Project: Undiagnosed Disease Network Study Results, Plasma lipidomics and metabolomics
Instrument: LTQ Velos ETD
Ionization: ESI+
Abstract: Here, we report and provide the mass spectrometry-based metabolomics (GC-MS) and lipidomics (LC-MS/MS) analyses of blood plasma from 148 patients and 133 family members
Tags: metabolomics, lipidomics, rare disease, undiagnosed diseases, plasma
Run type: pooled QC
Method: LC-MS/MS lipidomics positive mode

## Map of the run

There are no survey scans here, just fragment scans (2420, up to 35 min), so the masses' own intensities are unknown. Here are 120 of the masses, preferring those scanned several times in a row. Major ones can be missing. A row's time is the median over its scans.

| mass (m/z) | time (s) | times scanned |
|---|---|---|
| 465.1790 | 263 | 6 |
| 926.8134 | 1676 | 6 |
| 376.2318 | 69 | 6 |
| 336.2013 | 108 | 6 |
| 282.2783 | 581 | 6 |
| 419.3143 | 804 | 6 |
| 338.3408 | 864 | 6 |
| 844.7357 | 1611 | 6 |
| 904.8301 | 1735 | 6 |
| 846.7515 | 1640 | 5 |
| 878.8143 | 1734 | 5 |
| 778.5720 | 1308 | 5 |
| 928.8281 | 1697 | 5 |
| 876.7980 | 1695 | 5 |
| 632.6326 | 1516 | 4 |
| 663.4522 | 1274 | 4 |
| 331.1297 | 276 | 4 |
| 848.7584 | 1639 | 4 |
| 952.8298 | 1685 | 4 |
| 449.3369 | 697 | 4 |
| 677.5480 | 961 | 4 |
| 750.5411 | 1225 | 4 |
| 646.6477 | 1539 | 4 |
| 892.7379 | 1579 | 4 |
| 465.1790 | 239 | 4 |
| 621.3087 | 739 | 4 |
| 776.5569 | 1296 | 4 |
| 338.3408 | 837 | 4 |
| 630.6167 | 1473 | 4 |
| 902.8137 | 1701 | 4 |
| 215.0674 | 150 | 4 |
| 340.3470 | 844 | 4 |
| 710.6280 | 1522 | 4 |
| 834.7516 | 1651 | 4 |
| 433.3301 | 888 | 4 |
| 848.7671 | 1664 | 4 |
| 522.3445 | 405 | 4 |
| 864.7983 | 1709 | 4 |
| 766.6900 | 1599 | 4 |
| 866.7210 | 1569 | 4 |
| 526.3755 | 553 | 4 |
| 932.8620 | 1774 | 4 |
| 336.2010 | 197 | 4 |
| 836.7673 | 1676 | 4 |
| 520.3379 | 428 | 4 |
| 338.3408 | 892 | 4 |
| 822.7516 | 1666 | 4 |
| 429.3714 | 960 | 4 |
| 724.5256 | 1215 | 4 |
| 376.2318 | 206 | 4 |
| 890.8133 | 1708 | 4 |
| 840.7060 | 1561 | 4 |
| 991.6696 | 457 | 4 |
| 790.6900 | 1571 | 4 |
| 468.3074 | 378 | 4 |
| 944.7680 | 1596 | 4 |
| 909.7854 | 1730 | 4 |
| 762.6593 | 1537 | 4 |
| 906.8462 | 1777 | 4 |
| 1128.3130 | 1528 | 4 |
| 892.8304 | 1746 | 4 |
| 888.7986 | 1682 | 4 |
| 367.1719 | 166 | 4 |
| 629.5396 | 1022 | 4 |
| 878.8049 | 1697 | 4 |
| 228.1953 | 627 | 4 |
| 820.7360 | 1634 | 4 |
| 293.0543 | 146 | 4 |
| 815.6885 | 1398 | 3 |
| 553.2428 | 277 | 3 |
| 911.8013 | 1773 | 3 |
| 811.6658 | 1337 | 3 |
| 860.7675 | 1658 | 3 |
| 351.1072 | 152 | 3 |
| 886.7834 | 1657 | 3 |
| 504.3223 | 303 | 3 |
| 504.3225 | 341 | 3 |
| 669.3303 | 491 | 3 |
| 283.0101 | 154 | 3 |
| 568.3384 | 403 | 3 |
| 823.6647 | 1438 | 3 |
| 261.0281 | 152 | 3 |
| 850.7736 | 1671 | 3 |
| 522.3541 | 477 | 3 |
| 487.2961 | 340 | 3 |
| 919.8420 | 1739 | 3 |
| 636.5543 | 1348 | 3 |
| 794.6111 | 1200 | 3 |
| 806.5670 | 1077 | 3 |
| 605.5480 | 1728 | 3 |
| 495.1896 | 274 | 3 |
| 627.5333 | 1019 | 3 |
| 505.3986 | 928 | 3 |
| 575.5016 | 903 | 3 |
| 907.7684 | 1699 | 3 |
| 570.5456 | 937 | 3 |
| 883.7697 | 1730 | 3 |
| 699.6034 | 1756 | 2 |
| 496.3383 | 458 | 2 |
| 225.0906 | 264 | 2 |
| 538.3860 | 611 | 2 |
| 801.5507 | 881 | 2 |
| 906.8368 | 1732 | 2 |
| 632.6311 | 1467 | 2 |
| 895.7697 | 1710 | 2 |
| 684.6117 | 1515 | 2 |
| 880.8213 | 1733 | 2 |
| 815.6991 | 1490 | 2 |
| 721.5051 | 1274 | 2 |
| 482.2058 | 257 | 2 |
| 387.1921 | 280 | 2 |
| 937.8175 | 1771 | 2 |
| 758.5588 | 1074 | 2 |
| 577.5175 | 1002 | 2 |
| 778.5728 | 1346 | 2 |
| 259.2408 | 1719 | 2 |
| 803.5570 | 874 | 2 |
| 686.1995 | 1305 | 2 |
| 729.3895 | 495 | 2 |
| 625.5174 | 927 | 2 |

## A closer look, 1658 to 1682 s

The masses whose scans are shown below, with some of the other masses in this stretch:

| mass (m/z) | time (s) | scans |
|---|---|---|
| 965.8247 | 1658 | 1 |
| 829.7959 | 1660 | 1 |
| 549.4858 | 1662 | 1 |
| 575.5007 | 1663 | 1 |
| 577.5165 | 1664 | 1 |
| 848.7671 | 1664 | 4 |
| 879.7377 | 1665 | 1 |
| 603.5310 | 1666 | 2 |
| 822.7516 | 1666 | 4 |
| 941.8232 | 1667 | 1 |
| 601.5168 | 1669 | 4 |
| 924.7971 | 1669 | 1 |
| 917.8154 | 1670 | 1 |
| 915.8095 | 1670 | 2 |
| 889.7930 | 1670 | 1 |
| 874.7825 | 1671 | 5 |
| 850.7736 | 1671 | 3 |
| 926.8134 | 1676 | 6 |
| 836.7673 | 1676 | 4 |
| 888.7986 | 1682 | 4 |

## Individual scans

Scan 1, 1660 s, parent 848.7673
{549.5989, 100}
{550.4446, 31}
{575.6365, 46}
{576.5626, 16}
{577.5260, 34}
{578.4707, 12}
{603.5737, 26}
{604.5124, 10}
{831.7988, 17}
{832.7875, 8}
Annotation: Tentative composition C53H102NO6+.

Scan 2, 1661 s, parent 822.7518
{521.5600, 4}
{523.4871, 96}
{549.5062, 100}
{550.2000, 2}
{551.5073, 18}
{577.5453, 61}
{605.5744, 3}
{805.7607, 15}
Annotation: Tentative composition C51H100NO6+.

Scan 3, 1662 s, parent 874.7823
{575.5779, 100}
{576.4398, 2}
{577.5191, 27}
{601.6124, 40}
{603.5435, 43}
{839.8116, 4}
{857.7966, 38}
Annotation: The ion is C55H104NO6+.

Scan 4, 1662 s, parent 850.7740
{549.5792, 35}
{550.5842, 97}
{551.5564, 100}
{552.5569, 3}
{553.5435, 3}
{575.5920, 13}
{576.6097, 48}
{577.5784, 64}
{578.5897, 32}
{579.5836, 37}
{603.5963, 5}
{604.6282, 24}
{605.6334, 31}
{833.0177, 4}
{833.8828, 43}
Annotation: Tentative composition C53H102NO6+. The selected precursor is its M+2 isotope peak.

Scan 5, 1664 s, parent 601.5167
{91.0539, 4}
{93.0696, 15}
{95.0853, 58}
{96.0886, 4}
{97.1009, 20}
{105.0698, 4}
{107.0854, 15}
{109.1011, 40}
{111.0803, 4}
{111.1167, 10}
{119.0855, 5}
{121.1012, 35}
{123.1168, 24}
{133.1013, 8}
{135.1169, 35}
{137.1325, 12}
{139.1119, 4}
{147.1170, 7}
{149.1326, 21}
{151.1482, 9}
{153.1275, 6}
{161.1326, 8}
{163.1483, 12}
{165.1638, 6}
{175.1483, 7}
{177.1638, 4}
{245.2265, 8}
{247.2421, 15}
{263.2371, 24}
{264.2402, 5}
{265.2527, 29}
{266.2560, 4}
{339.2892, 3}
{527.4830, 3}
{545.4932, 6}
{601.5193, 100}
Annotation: Tentative composition C39H69O4+.
Fragment ions: 601.5193 = C39H69O4+ precursor; 545.4932 = C36H65O3+ loss of C3H4O; 527.4830 = C36H63O2+ loss of C3H6O2; 339.2892 = C21H39O3+; 265.2527 = C18H33O+; 263.2371 = C18H31O+; 247.2421 = C18H31+; 245.2265 = C18H29+; 177.1638 = C13H21+; 175.1483 = C13H19+; 165.1638 = C12H21+; 163.1483 = C12H19+; 161.1326 = C12H17+; 153.1275 = C10H17O+; 151.1482 = C11H19+; 149.1326 = C11H17+; 147.1170 = C11H15+; 139.1119 = C9H15O+; 137.1325 = C10H17+; 135.1169 = C10H15+; 133.1013 = C10H13+; 123.1168 = C9H15+; 121.1012 = C9H13+; 119.0855 = C9H11+; 111.1167 = C8H15+; 111.0803 = C7H11O+; 109.1011 = C8H13+; 107.0854 = C8H11+; 105.0698 = C8H9+; 97.1009 = C7H13+; 95.0853 = C7H11+; 93.0696 = C7H9+; 91.0539 = C7H7+

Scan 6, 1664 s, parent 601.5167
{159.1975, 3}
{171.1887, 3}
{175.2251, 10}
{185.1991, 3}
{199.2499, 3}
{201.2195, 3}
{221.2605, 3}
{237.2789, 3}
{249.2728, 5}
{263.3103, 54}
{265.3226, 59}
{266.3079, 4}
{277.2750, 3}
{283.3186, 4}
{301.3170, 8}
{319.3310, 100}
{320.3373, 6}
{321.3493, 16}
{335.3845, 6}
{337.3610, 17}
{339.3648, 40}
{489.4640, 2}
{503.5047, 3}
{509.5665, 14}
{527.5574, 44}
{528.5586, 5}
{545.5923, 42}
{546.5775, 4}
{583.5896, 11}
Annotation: Tentative composition C39H69O4+. A better scan would help confirm this.

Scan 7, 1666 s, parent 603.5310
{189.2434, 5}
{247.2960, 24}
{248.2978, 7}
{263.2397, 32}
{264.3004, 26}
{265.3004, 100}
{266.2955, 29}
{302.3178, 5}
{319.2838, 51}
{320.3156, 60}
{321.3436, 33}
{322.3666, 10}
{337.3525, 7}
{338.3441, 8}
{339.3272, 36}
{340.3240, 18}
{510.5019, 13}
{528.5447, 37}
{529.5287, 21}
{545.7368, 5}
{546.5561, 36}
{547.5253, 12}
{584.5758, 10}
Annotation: The ion is C39H71O4+. A better scan would help confirm this.

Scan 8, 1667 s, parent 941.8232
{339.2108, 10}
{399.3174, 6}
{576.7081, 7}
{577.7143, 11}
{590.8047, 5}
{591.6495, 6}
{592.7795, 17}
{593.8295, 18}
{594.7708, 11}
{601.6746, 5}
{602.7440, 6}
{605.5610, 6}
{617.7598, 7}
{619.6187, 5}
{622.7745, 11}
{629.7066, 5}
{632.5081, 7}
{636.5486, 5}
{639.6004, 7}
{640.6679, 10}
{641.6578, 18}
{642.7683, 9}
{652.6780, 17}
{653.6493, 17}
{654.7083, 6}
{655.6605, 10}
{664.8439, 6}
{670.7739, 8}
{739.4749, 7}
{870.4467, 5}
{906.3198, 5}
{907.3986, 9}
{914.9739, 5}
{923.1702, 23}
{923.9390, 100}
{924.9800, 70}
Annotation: The ion is C59H109N2O6+. Another ion of the same compound would help confirm this.

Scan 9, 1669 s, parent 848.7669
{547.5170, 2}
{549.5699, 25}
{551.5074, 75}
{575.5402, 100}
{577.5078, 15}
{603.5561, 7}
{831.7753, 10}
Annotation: Ion C53H102NO6+, likely [M+NH4]+ of C53H98O6; structure open.
Fragment ions: 603.5561 = C36H75O6+; 577.5078 = C36H67NO4+•; 575.5402 = C38H71O3+

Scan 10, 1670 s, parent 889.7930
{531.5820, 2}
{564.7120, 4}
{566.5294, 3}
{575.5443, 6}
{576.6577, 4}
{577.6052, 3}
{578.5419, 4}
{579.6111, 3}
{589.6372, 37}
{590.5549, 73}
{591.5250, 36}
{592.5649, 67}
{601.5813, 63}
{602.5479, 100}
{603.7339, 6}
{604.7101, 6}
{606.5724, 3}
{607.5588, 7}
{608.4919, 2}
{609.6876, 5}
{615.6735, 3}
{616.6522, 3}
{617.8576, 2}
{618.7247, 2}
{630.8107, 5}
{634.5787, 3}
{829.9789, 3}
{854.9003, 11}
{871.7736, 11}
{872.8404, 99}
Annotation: Tentative composition C55H105N2O6+. Another ion of the same compound would help confirm this.

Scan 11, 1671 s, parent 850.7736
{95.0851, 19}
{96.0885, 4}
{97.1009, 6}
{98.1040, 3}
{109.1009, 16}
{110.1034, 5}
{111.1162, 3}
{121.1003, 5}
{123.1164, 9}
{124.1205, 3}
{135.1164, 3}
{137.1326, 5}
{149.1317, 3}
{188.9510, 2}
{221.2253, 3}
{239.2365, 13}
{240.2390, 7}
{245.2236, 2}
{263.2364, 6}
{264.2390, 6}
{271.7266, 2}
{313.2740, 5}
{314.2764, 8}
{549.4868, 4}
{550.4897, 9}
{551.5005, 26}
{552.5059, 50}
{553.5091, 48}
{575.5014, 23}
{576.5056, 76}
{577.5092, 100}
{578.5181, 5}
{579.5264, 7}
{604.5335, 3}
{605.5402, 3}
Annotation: The ion is C53H102NO6+. The selected precursor is its M+2 isotope peak.

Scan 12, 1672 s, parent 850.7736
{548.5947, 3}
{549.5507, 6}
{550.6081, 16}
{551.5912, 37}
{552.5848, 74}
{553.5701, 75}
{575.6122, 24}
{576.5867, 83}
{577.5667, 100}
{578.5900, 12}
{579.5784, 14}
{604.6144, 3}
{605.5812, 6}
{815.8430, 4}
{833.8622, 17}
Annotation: Tentative composition C53H102NO6+. The selected precursor is its M+2 isotope peak.

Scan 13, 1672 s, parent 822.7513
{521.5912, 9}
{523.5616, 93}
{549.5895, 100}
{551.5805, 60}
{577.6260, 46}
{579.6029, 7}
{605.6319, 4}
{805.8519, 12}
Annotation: The ion is C51H100NO6+. A better scan would help confirm this.

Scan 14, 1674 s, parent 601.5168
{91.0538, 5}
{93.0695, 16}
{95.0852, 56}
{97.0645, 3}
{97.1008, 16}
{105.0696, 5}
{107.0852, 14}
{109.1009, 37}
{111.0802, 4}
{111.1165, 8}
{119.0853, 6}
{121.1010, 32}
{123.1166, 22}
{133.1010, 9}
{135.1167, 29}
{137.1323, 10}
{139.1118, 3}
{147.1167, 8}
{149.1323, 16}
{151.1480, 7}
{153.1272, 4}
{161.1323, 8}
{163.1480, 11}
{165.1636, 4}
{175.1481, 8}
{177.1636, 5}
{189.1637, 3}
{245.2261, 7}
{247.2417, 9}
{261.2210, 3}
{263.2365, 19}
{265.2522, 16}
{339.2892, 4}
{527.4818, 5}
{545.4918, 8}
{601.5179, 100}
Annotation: Tentative composition C39H69O4+.
Fragment ions: 601.5179 = C39H69O4+ precursor; 545.4918 = C36H65O3+ loss of C3H4O; 527.4818 = C36H63O2+ loss of C3H6O2; 339.2892 = C21H39O3+; 265.2522 = C18H33O+; 263.2365 = C18H31O+; 261.2210 = C18H29O+; 247.2417 = C18H31+; 245.2261 = C18H29+; 189.1637 = C14H21+; 177.1636 = C13H21+; 175.1481 = C13H19+; 165.1636 = C12H21+; 163.1480 = C12H19+; 161.1323 = C12H17+; 153.1272 = C10H17O+; 151.1480 = C11H19+; 149.1323 = C11H17+; 147.1167 = C11H15+; 139.1118 = C9H15O+; 137.1323 = C10H17+; 135.1167 = C10H15+; 133.1010 = C10H13+; 123.1166 = C9H15+; 121.1010 = C9H13+; 119.0853 = C9H11+; 111.1165 = C8H15+; 111.0802 = C7H11O+; 109.1009 = C8H13+; 107.0852 = C8H11+; 105.0696 = C8H9+; 97.1008 = C7H13+; 97.0645 = C6H9O+; 95.0852 = C7H11+; 93.0695 = C7H9+; 91.0538 = C7H7+

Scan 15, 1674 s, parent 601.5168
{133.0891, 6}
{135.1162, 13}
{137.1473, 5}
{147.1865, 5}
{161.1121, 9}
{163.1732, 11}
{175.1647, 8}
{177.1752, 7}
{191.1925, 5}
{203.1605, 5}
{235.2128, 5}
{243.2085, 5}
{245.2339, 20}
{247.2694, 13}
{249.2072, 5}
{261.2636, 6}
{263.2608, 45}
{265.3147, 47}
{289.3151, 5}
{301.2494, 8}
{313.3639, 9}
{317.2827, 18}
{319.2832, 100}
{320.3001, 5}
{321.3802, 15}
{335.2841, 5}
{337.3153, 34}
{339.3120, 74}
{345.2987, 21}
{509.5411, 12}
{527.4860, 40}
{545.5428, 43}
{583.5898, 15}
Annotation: Tentative composition C39H69O4+.

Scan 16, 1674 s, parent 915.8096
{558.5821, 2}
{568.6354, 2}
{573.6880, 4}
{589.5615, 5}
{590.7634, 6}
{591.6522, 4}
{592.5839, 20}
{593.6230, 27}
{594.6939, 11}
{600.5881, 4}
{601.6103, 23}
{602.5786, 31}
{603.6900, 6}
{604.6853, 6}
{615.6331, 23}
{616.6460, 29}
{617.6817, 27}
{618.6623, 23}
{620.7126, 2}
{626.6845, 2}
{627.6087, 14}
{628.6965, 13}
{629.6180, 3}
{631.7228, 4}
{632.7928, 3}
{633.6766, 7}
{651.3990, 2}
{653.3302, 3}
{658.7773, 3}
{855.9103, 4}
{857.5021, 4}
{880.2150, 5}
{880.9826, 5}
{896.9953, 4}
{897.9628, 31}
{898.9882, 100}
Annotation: Tentative composition C57H107N2O6+. Another ion of the same compound would help confirm this.

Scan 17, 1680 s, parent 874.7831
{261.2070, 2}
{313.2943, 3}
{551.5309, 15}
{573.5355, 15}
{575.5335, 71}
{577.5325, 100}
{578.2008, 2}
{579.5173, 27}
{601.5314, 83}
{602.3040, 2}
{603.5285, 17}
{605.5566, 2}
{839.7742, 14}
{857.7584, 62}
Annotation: The ion is C55H104NO6+. A better scan would help confirm this.

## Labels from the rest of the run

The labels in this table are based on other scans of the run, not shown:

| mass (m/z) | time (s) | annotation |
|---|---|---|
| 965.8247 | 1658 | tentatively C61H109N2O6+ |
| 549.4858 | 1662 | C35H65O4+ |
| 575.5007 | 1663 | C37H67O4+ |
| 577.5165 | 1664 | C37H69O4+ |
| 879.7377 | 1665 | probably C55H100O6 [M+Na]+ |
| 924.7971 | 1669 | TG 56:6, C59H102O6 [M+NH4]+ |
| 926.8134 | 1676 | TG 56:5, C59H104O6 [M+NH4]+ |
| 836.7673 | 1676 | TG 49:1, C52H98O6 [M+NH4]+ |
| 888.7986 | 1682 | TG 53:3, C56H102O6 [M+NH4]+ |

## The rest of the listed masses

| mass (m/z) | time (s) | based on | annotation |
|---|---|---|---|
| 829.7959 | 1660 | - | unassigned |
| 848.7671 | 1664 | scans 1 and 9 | probably C53H98O6 [M+NH4]+ |
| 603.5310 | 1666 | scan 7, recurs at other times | probably C39H71O4+ (perhaps background, or a peak's tail) |
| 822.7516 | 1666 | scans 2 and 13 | tentatively C51H100NO6+ |
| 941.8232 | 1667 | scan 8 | probably C59H109N2O6+ |
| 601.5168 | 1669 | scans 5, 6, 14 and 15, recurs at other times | tentatively C39H69O4+ (perhaps background, or a peak's tail) |
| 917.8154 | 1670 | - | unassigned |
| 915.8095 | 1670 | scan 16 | tentatively C57H107N2O6+ |
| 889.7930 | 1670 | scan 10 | tentatively C55H105N2O6+ |
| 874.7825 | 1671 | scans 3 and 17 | probably C55H104NO6+ |
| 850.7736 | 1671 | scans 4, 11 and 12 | perhaps an isotope peak of C53H102NO6+ |